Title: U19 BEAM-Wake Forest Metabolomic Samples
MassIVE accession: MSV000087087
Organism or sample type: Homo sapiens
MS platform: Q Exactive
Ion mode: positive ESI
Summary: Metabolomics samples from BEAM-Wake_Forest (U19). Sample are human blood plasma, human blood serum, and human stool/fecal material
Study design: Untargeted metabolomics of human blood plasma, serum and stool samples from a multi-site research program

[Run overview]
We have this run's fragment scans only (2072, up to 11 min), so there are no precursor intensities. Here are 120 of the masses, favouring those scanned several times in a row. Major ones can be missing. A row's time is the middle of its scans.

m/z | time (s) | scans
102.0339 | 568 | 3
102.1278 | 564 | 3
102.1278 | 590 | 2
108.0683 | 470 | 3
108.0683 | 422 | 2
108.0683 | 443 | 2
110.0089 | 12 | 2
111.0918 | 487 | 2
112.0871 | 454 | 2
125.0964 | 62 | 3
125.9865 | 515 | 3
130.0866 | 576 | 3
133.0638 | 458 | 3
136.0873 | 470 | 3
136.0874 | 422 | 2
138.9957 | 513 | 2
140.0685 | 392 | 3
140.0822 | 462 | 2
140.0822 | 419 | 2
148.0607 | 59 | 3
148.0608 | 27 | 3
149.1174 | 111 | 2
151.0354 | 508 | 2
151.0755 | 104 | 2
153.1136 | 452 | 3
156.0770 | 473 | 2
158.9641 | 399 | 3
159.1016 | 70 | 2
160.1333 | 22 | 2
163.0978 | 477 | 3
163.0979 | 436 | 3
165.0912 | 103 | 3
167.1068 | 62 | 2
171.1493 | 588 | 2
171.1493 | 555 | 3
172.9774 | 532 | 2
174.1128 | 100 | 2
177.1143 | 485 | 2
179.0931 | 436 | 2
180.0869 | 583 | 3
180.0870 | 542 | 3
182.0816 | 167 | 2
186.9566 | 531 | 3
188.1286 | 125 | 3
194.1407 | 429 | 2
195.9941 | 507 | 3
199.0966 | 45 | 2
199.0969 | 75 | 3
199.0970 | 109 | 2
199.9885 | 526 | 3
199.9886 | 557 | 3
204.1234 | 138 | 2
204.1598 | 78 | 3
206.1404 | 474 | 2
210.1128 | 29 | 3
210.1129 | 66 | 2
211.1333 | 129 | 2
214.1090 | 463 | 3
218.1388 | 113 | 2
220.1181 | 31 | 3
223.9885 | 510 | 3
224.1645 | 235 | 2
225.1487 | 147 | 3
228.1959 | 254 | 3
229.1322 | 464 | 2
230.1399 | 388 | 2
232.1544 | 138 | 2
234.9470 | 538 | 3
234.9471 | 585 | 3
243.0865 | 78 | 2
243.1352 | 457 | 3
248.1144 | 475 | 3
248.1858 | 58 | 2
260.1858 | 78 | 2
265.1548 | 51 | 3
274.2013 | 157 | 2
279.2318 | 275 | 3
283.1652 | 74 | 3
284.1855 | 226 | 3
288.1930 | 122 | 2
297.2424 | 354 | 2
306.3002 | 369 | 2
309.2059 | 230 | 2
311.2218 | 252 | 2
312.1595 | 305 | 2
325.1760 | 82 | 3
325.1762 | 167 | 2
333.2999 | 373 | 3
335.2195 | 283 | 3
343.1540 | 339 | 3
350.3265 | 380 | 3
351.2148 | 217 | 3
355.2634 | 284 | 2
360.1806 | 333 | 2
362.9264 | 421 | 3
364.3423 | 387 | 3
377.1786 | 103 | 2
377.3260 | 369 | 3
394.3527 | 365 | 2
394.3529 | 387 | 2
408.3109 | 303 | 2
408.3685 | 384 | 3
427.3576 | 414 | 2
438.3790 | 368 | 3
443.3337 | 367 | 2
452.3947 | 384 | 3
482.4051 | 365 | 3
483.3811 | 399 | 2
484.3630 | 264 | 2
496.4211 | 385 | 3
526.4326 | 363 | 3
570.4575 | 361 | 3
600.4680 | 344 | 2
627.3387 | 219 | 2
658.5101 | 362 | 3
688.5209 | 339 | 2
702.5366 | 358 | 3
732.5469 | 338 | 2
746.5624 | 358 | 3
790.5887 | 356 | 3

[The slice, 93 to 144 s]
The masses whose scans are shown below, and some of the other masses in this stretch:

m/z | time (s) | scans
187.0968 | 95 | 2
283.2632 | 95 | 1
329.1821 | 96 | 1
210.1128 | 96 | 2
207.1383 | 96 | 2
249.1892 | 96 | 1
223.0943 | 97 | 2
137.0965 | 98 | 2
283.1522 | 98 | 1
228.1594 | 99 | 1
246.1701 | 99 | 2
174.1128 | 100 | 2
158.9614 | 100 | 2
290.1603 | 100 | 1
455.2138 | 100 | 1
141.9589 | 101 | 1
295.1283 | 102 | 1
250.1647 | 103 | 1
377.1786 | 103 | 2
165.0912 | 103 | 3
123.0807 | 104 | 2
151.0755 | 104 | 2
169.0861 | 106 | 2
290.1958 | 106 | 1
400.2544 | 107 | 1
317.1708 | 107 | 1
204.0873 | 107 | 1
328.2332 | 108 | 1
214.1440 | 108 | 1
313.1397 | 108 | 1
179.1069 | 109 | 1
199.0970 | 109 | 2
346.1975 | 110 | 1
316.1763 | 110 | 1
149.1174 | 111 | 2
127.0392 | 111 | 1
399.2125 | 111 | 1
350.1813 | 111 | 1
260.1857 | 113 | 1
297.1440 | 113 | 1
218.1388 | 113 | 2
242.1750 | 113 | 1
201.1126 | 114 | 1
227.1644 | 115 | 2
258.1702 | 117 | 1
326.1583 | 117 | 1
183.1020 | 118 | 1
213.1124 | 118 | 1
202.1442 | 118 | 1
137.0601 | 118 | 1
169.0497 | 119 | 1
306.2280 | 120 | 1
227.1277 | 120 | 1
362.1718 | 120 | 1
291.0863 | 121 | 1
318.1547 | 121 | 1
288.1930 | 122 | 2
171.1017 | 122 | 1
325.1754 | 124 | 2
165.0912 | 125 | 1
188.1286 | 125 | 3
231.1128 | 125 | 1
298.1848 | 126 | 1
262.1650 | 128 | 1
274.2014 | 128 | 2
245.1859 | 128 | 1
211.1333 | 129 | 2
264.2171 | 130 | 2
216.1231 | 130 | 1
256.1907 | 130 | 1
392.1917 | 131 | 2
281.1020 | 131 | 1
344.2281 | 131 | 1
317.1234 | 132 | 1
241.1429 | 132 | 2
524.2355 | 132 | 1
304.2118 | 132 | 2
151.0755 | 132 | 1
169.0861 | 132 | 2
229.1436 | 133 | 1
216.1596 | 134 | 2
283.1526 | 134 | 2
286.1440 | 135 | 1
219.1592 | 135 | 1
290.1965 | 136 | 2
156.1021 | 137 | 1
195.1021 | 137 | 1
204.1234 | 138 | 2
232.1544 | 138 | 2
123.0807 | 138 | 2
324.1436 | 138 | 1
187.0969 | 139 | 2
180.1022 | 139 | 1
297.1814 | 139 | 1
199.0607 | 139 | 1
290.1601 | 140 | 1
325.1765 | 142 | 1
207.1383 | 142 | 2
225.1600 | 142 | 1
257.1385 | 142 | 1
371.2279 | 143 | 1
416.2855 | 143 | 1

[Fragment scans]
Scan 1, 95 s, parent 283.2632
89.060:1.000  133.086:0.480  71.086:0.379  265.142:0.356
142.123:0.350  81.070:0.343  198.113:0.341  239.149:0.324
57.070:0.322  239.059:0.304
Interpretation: Small ions: 89.060 C4H9O2+, 81.070 C6H9+, 71.086 C5H11+, 57.070 C4H9+. Often a marker: 89.060 (polyethylene glycol unit); isomers are possible. No formula scored well. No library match.

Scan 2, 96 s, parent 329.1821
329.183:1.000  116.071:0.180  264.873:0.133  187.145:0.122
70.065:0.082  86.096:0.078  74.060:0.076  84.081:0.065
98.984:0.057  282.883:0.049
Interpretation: Tentative composition C14H25N4O5+. A better scan would help confirm this.
Peak formulas, by exact mass: 70.065 = C4H8N+; 74.060 = C3H8NO+; 84.081 = C5H10N+; 86.096 = C5H12N+; 116.071 = C5H10NO2+; 187.145 = C9H19N2O2+; 329.183 = C14H25N4O5+ precursor

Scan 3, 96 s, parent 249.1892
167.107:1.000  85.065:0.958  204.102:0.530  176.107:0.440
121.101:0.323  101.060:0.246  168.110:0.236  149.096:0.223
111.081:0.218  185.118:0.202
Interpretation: No formula scored well. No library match.

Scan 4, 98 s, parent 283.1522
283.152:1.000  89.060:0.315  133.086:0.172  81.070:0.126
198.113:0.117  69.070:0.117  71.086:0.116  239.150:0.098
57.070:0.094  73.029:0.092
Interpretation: Small ions: 133.086 C6H13O3+, 89.060 C4H9O2+, 81.070 C6H9+, 73.029 C3H5O2+, 71.086 C5H11+, 69.070 C5H9+, 57.070 C4H9+. Often a marker: 133.086 (polyethylene glycol unit), 89.060 (polyethylene glycol unit); isomers are possible. No formula scored well. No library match.

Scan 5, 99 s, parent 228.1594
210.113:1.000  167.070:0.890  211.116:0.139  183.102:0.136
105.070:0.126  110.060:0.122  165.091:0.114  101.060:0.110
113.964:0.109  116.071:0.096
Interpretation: Ion C12H22NO3+, likely [M+NH4]+ of C12H18O3; structure open. Some main peaks are unassigned, so the spectrum may be mixed.

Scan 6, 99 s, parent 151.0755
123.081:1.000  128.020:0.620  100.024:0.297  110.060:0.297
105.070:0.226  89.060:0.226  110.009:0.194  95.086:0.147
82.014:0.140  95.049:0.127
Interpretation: Ion formula C9H11O2+; adduct and structure open. Some main peaks are unassigned, so the spectrum may be mixed.

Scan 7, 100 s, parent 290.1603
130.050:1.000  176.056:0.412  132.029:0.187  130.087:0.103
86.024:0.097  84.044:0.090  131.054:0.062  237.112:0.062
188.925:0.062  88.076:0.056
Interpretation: Tentative composition C13H24NO6+.
Peak formulas, by exact mass: 84.044 = C4H6NO+; 86.024 = C3H4NO2+; 88.076 = C4H10NO+; 130.050 = C5H8NO3+; 130.087 = C6H12NO2+; 132.029 = C4H6NO4+; 176.056 = C6H10NO5+; 237.112 = C13H17O4+ (loss of 2 H2O + NH3)

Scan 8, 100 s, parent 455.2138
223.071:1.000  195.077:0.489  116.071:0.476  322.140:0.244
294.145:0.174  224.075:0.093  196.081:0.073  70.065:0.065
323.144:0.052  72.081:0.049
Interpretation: Small ions: 116.071 C5H10NO2+, 70.065 C4H8N+. Candidate ion formulas, none certain: C20H31N4O8+, score 0.19. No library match.

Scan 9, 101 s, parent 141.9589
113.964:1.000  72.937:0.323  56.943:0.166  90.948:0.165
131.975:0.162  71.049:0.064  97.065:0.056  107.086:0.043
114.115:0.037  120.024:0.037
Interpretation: Probably not a sample metabolite as such: iron adduct ion, FeC3H4NO2+.

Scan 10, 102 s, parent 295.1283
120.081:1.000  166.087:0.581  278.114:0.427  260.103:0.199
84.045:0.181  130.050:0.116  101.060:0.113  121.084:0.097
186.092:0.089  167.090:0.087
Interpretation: [M+H]+ of C14H18N2O5; a weak lead is Glutamylphenylalanine, NC(CCC(=O)NC(Cc1ccccc1)C(=O)O)C(=O)O or something close to it.
Possible structures for C14H18N2O5 [M+H]+ (probability): Glutamylphenylalanine, NC(CCC(=O)NC(Cc1ccccc1)C(=O)O)C(=O)O 18%; none of these 82%
Peak formulas, by exact mass: 84.045 = C4H6NO+; 101.060 = C5H9O2+; 120.081 = C8H10N+; 130.050 = C5H8NO3+; 166.087 = C9H12NO2+; 186.092 = C12H12NO+

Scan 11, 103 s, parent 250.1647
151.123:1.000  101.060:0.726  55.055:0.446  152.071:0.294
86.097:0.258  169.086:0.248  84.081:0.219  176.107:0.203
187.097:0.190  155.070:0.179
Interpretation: Ion formula C11H24NO5+; adduct and structure open. This ion alone may not settle the call.
Peak formulas, by exact mass: 55.055 = C4H7+; 84.081 = C5H10N+; 86.097 = C5H12N+; 101.060 = C5H9O2+; 152.071 = C8H10NO2+; 155.070 = C8H11O3+; 169.086 = C9H13O3+; 187.097 = C9H15O4+

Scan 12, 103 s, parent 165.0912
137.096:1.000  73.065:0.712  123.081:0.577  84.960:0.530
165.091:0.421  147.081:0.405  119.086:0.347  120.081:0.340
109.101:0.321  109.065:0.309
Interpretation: The ion is best explained as C10H13O2+.
Peak formulas, by exact mass: 73.065 = C4H9O+ (loss of C6H4O); 109.065 = C7H9O+ (loss of C3H4O); 109.101 = C8H13+ (loss of C2O2); 119.086 = C9H11+ (loss of CH2O2); 123.081 = C8H11O+ (loss of C2H2O); 137.096 = C9H13O+ (loss of CO); 147.081 = C10H11O+ (loss of H2O); 165.091 = C10H13O2+ precursor

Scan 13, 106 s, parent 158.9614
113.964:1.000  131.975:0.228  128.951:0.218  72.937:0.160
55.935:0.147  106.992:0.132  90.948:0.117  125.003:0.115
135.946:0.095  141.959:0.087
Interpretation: Likely salt cluster ion.

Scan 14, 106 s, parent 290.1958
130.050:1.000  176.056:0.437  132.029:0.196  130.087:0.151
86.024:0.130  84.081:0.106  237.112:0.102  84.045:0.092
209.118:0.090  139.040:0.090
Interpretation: A weak lead: CAR 7:0;O, C14H27NO5, [M+H]+. A better scan would help confirm this.
Peak formulas, by exact mass: 84.045 = C4H6NO+; 84.081 = C5H10N+; 86.024 = C3H4NO2+; 130.050 = C5H8NO3+; 130.087 = C6H12NO2+; 132.029 = C4H6NO4+; 139.040 = C7H7O3+; 176.056 = C6H10NO5+; 209.118 = C12H17O3+

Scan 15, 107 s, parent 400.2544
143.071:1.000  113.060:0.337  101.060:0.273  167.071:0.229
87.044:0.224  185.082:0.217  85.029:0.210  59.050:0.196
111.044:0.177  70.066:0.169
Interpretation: Tentative composition C17H38NO9+.
Peak formulas, by exact mass: 59.050 = C3H7O+; 85.029 = C4H5O2+; 87.044 = C4H7O2+; 101.060 = C5H9O2+; 111.044 = C6H7O2+; 113.060 = C6H9O2+; 143.071 = C7H11O3+; 167.071 = C9H11O3+; 185.082 = C9H13O4+

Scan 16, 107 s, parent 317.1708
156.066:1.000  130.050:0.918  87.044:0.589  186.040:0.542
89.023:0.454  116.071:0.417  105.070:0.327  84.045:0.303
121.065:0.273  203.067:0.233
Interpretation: Ion C14H25N2O6+, likely [M+H]+ of C14H24N2O6; structure open.
Peak formulas, by exact mass: 84.045 = C4H6NO+; 87.044 = C4H7O2+; 89.023 = C3H5O3+; 105.070 = C8H9+; 116.071 = C5H10NO2+; 121.065 = C8H9O+; 130.050 = C5H8NO3+; 156.066 = C7H10NO3+; 186.040 = C7H8NO5+; 203.067 = C7H11N2O5+

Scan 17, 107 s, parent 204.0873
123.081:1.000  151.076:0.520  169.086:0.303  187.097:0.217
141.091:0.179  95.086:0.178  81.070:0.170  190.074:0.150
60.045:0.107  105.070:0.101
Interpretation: Ion formula C8H14NO5+; adduct and structure open. A better scan would help confirm this.

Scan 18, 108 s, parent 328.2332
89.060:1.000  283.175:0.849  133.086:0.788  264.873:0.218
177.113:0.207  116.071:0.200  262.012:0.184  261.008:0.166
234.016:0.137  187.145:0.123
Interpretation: Tentative composition C14H34NO7+. A better scan would help confirm this.
Possible structures for C14H30O7 [M+NH4]+ (probability): CCOCCOCCOCCOCCOCCOCCO 18%; CCC(O)COCCOCCOCCOCCOCCO 4%; none of these 78%
Peak formulas, by exact mass: 89.060 = C4H9O2+; 133.086 = C6H13O3+; 177.113 = C8H17O4+; 283.175 = C12H27O7+ (loss of C2H7N)

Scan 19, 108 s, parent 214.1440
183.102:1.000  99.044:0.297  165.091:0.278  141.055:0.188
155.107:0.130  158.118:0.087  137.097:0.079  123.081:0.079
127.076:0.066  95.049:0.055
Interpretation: Ion formula C11H20NO3+; adduct and structure open. A better scan would help confirm this.
Peak formulas, by exact mass: 95.049 = C6H7O+; 99.044 = C5H7O2+; 123.081 = C8H11O+ (loss of C3H9NO2); 127.076 = C7H11O2+ (loss of C4H9NO); 137.097 = C9H13O+ (loss of C2H7NO2); 141.055 = C7H9O3+ (loss of C4H11N); 155.107 = C9H15O2+ (loss of C2H5NO); 158.118 = C8H16NO2+ (loss of C3H4O); 165.091 = C10H13O2+; 183.102 = C10H15O3+ (loss of CH5N)

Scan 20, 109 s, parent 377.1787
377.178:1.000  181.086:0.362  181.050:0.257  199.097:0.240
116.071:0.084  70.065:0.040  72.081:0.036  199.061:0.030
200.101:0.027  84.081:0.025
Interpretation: Small ions: 116.071 C5H10NO2+, 84.081 C5H10N+, 72.081 C4H10N+, 70.065 C4H8N+. No formula scored well. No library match.

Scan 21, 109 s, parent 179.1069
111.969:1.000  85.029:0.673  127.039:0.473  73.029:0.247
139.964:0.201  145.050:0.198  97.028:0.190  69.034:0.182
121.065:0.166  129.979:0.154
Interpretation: Small ions: 121.065 C8H9O+, 97.028 C5H5O2+, 85.029 C4H5O2+, 73.029 C3H5O2+, 69.034 C4H5O+. No formula scored well. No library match.

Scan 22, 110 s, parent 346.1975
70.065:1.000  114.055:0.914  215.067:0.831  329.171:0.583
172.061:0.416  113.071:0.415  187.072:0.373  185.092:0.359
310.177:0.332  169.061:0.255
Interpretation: Ion C15H28N3O6+, likely [M+H]+ of C15H27N3O6; structure open.
Peak formulas, by exact mass: 70.065 = C4H8N+; 113.071 = C5H9N2O+; 114.055 = C5H8NO2+; 169.061 = C7H9N2O3+; 172.061 = C7H10NO4+; 185.092 = C8H13N2O3+; 187.072 = C7H11N2O4+; 215.067 = C8H11N2O5+; 310.177 = C15H24N3O4+ (loss of 2 H2O); 329.171 = C15H25N2O6+ (loss of NH3)

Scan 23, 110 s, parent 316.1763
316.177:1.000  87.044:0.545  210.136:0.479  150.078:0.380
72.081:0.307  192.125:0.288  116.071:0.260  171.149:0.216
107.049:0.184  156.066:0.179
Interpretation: Small ions: 171.149 C9H19N2O+, 156.066 C7H10NO3+, 150.078 C6H8N5+, 116.071 C5H10NO2+, 107.049 C7H7O+, 87.044 C4H7O2+, 72.081 C4H10N+. No formula scored well. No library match.

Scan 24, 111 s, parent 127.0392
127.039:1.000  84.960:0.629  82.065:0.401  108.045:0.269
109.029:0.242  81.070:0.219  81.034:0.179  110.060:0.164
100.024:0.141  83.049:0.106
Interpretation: Tentative composition C6H7O3+. A better scan would help confirm this.

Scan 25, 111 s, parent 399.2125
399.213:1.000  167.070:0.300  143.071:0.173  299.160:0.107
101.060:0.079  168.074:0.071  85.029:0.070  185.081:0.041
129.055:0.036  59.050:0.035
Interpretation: Small ions: 143.071 C7H11O3+, 129.055 C6H9O3+, 101.060 C5H9O2+, 85.029 C4H5O2+, 59.050 C3H7O+. No formula scored well. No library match.

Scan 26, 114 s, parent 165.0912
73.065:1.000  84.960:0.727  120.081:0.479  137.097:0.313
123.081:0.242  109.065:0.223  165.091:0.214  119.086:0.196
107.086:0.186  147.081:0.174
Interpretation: Neutral losses: H2O to 147.081, CO to 137.097, C2H2O to 123.081, CH2O2 to 119.086. Small ions: 137.097 C9H13O+, 123.081 C8H11O+, 120.081 C8H10N+, 119.086 C9H11+, 109.065 C7H9O+, 107.086 C8H11+, 73.065 C4H9O+. Often a marker: 120.081 (phenylalanine immonium); isomers are possible. No formula scored well. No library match.

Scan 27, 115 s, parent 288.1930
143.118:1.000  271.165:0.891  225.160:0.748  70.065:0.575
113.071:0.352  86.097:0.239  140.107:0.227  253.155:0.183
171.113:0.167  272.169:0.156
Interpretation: Ion C13H26N3O4+, likely [M+H]+ of C13H25N3O4; structure open.
Peak formulas, by exact mass: 70.065 = C4H8N+; 86.097 = C5H12N+; 113.071 = C5H9N2O+; 140.107 = C8H14NO+; 143.118 = C7H15N2O+; 171.113 = C8H15N2O2+; 225.160 = C12H21N2O2+ (loss of CH5NO2); 253.155 = C13H21N2O3+ (loss of H2O + NH3); 271.165 = C13H23N2O4+ (loss of NH3)

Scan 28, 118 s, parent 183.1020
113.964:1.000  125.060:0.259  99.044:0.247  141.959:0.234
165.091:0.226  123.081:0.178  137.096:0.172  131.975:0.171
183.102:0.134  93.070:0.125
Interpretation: Ion C10H15O3+, likely [M+H]+ of C10H14O3; structure open. Some main peaks are unassigned, so the spectrum may be mixed.

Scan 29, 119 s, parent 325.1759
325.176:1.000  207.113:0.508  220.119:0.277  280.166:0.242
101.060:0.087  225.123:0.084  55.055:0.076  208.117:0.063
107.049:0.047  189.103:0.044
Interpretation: Tentative composition C16H25N2O5+. This ion alone may not settle the call.
Peak formulas, by exact mass: 55.055 = C4H7+; 101.060 = C5H9O2+; 107.049 = C7H7O+; 189.103 = C11H13N2O+; 207.113 = C11H15N2O2+; 225.123 = C11H17N2O3+; 325.176 = C16H25N2O5+ precursor

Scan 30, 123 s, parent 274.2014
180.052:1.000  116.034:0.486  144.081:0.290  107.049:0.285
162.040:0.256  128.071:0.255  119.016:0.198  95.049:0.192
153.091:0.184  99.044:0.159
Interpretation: Tentative composition C14H28NO4+. A better scan would help confirm this. Some main peaks are unassigned, so the spectrum may be mixed.

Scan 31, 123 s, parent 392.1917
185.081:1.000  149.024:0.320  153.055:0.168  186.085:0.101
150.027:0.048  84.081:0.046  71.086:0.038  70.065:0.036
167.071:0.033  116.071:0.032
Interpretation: Ion C17H30NO9+, likely [M+NH4]+ of C17H26O9; structure open.
Peak formulas, by exact mass: 149.024 = C8H5O3+; 153.055 = C8H9O3+; 185.081 = C9H13O4+

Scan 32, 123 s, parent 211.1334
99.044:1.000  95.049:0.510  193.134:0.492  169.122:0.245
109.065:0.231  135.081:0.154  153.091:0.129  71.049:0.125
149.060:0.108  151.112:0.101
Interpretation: Ion C12H19O3+, likely [M+H]+ of C12H18O3; structure open.
Peak formulas, by exact mass: 71.049 = C4H7O+; 95.049 = C6H7O+; 99.044 = C5H7O2+; 109.065 = C7H9O+; 135.081 = C9H11O+ (loss of C3H8O2); 149.060 = C9H9O2+; 151.112 = C10H15O+ (loss of C2H4O2); 153.091 = C9H13O2+ (loss of C3H6O); 169.122 = C10H17O2+ (loss of C2H2O)

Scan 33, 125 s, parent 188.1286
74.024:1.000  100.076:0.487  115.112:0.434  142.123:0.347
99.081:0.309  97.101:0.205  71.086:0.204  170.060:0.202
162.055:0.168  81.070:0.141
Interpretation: [M+H]+ of C9H17NO3; a weak lead is 2-amino-4-oxononanoic acid, CCCCCC(=O)CC(N)C(=O)O or something close to it.
Possible structures for C9H17NO3 [M+H]+ (probability): 2-amino-4-oxononanoic acid, CCCCCC(=O)CC(N)C(=O)O 41%; none of these 59%
Peak formulas, by exact mass: 71.086 = C5H11+; 74.024 = C2H4NO2+; 81.070 = C6H9+; 97.101 = C7H13+ (loss of C2H5NO3); 99.081 = C6H11O+ (loss of C3H7NO2); 100.076 = C5H10NO+ (loss of C4H8O2); 115.112 = C7H15O+ (loss of C2H3NO2); 142.123 = C8H16NO+ (loss of CH2O2)

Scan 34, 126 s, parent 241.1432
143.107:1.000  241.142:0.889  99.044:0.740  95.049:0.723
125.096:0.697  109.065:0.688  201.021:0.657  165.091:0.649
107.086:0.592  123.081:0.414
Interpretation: Small ions: 165.091 C10H13O2+, 143.107 C8H15O2+, 125.096 C8H13O+, 123.081 C8H11O+, 109.065 C7H9O+, 107.086 C8H11+, 99.044 C5H7O2+, 95.049 C6H7O+. No formula scored well. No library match.

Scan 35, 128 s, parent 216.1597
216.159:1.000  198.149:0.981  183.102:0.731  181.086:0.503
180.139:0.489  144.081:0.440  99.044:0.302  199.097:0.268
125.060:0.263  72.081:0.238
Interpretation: Ion C11H22NO3+, likely [M+H]+ of C11H21NO3; structure open.
Peak formulas, by exact mass: 72.081 = C4H10N+; 99.044 = C5H7O2+; 180.139 = C11H18NO+ (loss of 2 H2O); 198.149 = C11H20NO2+ (loss of H2O); 216.159 = C11H22NO3+ precursor

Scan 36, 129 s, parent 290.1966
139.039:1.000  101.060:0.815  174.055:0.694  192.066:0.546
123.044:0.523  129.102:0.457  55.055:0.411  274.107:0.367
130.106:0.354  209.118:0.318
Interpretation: Tentative composition C14H28NO5+. A better scan would help confirm this.
Peak formulas, by exact mass: 55.055 = C4H7+; 101.060 = C5H9O2+; 123.044 = C7H7O2+; 139.039 = C7H7O3+; 209.118 = C12H17O3+

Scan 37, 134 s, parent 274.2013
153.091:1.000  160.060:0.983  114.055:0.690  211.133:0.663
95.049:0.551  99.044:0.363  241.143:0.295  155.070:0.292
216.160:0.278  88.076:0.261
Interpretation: Tentative composition C14H28NO4+. A better scan would help confirm this.
Peak formulas, by exact mass: 88.076 = C4H10NO+; 95.049 = C6H7O+; 99.044 = C5H7O2+; 114.055 = C5H8NO2+; 160.060 = C6H10NO4+; 211.133 = C12H19O3+; 216.160 = C11H22NO3+ (loss of C3H6O)

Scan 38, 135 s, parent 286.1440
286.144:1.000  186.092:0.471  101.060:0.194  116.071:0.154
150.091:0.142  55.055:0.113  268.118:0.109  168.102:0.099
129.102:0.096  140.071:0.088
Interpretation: Ion C17H20NO3+, likely [M+H]+ of C17H19NO3; structure open.
Peak formulas, by exact mass: 55.055 = C4H7+; 101.060 = C5H9O2+; 116.071 = C5H10NO2+; 140.071 = C7H10NO2+; 150.091 = C9H12NO+; 168.102 = C9H14NO2+; 186.092 = C12H12NO+; 286.144 = C17H20NO3+ precursor

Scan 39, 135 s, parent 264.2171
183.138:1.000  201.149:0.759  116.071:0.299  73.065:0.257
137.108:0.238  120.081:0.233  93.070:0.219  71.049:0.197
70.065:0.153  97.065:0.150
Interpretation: Tentative composition C13H30NO4+.
Peak formulas, by exact mass: 71.049 = C4H7O+; 73.065 = C4H9O+; 93.070 = C7H9+; 97.065 = C6H9O+; 183.138 = C11H19O2+; 201.149 = C11H21O3+

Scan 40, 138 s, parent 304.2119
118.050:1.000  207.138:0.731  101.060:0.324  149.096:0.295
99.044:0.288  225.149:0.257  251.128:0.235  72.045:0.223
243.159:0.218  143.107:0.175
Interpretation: Likely the lipid CAR 8:0;O (C15H29NO5, [M+H]+). A better scan would help confirm this.
Peak formulas, by exact mass: 72.045 = C3H6NO+; 99.044 = C5H7O2+; 101.060 = C5H9O2+; 118.050 = C4H8NO3+; 143.107 = C8H15O2+; 149.096 = C10H13O+; 207.138 = C13H19O2+; 225.149 = C13H21O3+; 243.159 = C13H23O4+ (loss of C2H7NO)

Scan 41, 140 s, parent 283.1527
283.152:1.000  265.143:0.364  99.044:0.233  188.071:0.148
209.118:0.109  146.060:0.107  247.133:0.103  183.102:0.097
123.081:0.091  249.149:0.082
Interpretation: Neutral losses: H2O to 265.143, 2 H2O to 247.133. Small ions: 123.081 C8H11O+, 99.044 C5H7O2+. No formula scored well. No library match.

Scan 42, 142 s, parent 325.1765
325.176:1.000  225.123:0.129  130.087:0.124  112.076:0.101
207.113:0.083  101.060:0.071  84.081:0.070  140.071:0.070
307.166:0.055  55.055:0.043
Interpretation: Tentative composition C16H25N2O5+.
Peak formulas, by exact mass: 55.055 = C4H7+; 84.081 = C5H10N+; 101.060 = C5H9O2+; 112.076 = C6H10NO+; 130.087 = C6H12NO2+; 140.071 = C7H10NO2+; 207.113 = C11H15N2O2+; 225.123 = C11H17N2O3+; 307.166 = C16H23N2O4+ (loss of H2O); 325.176 = C16H25N2O5+ precursor

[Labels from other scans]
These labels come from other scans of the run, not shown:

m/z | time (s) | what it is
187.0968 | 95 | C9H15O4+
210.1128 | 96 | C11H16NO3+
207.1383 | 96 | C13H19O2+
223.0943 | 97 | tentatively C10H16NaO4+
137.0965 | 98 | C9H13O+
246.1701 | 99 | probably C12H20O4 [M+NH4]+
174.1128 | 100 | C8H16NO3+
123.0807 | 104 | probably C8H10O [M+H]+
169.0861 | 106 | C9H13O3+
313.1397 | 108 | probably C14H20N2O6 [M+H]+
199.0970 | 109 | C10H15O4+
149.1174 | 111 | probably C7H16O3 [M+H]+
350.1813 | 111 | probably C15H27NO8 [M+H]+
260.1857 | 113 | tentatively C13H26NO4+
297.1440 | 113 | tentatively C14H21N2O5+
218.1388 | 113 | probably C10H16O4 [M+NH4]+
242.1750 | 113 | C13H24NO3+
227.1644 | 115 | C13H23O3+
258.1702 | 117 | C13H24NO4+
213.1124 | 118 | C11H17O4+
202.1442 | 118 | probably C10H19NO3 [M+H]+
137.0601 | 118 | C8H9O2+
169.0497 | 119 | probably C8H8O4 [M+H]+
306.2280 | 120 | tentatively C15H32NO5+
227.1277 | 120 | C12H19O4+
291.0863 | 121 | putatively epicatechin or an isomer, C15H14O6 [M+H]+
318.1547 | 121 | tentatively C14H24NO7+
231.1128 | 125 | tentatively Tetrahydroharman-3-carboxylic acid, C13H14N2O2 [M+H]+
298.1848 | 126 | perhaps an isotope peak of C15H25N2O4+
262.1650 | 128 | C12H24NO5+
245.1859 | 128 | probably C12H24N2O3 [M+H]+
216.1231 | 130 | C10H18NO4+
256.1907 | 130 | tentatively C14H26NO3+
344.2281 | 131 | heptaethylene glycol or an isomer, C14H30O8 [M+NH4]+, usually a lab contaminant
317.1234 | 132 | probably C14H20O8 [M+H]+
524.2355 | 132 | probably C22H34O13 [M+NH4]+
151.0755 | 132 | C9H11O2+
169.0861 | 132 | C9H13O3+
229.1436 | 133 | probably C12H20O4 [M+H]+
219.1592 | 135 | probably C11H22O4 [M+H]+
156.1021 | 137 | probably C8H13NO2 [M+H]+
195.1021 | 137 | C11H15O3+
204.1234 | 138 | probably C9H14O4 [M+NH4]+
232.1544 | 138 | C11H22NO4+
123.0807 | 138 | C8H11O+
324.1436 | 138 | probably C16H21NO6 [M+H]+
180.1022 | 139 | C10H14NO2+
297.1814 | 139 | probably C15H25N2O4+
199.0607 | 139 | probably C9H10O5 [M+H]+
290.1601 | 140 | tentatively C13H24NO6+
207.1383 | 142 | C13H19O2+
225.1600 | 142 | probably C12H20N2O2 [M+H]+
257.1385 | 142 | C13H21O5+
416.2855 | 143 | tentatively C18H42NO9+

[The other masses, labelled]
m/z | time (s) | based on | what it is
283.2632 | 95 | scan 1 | unassigned
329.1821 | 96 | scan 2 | tentatively C14H25N4O5+
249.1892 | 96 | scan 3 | unassigned
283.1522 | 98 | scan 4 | unassigned
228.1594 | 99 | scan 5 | probably C12H18O3 [M+NH4]+ (the spectrum may be mixed)
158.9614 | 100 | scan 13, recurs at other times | probably a salt cluster ion (perhaps background, or a peak's tail)
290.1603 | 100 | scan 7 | tentatively C13H24NO6+
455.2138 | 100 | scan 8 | unassigned
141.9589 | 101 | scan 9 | probably an iron adduct ion
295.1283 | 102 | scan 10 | tentatively Glutamylphenylalanine or an isomer, C14H18N2O5 [M+H]+
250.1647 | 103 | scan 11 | probably C11H24NO5+
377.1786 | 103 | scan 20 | unassigned
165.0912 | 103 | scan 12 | C10H13O2+
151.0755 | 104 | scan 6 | probably C9H11O2+ (the spectrum may be mixed)
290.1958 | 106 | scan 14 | tentatively CAR 7:0;O, C14H27NO5 [M+H]+
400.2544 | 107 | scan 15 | tentatively C17H38NO9+
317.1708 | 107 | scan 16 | probably C14H24N2O6 [M+H]+
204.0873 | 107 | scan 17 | probably C8H14NO5+
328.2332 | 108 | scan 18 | tentatively C14H34NO7+
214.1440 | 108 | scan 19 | probably C11H20NO3+
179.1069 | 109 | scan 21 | unassigned
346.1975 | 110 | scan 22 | probably C15H27N3O6 [M+H]+
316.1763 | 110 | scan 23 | unassigned
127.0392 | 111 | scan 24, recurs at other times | tentatively C6H7O3+ (perhaps background, or a peak's tail)
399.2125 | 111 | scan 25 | unassigned
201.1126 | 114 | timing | probably [M+H]+ of the molecule that gives 218.1388 (C10H16O4)
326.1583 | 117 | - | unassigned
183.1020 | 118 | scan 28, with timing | probably [M+H-H2O]+ of the molecule that gives 218.1388 (C10H16O4)
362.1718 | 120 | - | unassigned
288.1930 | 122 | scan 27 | probably C13H25N3O4 [M+H]+
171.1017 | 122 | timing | probably [M+H-NH3]+ of the molecule that gives 188.1286 (tentatively 2-amino-4-oxononanoic acid or an isomer)
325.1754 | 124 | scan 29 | tentatively C16H25N2O5+
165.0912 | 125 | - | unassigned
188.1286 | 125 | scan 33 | tentatively 2-amino-4-oxononanoic acid or an isomer, C9H17NO3 [M+H]+
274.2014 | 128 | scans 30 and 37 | tentatively C14H28NO4+ (the spectrum may be mixed)
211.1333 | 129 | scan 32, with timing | probably [M+H-H2O]+ of the molecule that gives 229.1436 (C12H20O4)
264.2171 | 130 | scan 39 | tentatively C13H30NO4+
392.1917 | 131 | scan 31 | probably C17H26O9 [M+NH4]+
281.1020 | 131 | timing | probably [M+H-2H2O]+ of the molecule that gives 317.1234 (C14H20O8)
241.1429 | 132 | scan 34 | unassigned
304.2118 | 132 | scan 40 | likely CAR 8:0;O, C15H29NO5 [M+H]+
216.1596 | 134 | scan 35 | probably C11H21NO3 [M+H]+
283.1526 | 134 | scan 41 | unassigned
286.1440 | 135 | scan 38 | probably C17H19NO3 [M+H]+
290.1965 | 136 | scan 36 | tentatively C14H28NO5+
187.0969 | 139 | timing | probably [M+H]+ of the molecule that gives 204.1234 (C9H14O4)
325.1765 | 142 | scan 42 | tentatively C16H25N2O5+
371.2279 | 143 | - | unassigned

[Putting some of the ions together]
- At 113 s, 3 masses probably come from one molecule, C10H16O4: 218.1388 [M+NH4]+, 201.1126 [M+H]+ and 183.1020 [M+H-H2O]+.
- At 125 s, 2 masses probably come from one molecule, tentatively 2-amino-4-oxononanoic acid or an isomer (C9H17NO3): 188.1286 [M+H]+ and 171.1017 [M+H-NH3]+.
- At 132 s, 2 masses probably come from one molecule, C14H20O8: 317.1234 [M+H]+ and 281.1020 [M+H-2H2O]+.
- At 133 s, 2 masses probably come from one molecule, C12H20O4: 229.1436 [M+H]+ and 211.1333 [M+H-H2O]+.
- At 138 s, 2 masses probably come from one molecule, C9H14O4: 204.1234 [M+NH4]+ and 187.0969 [M+H]+.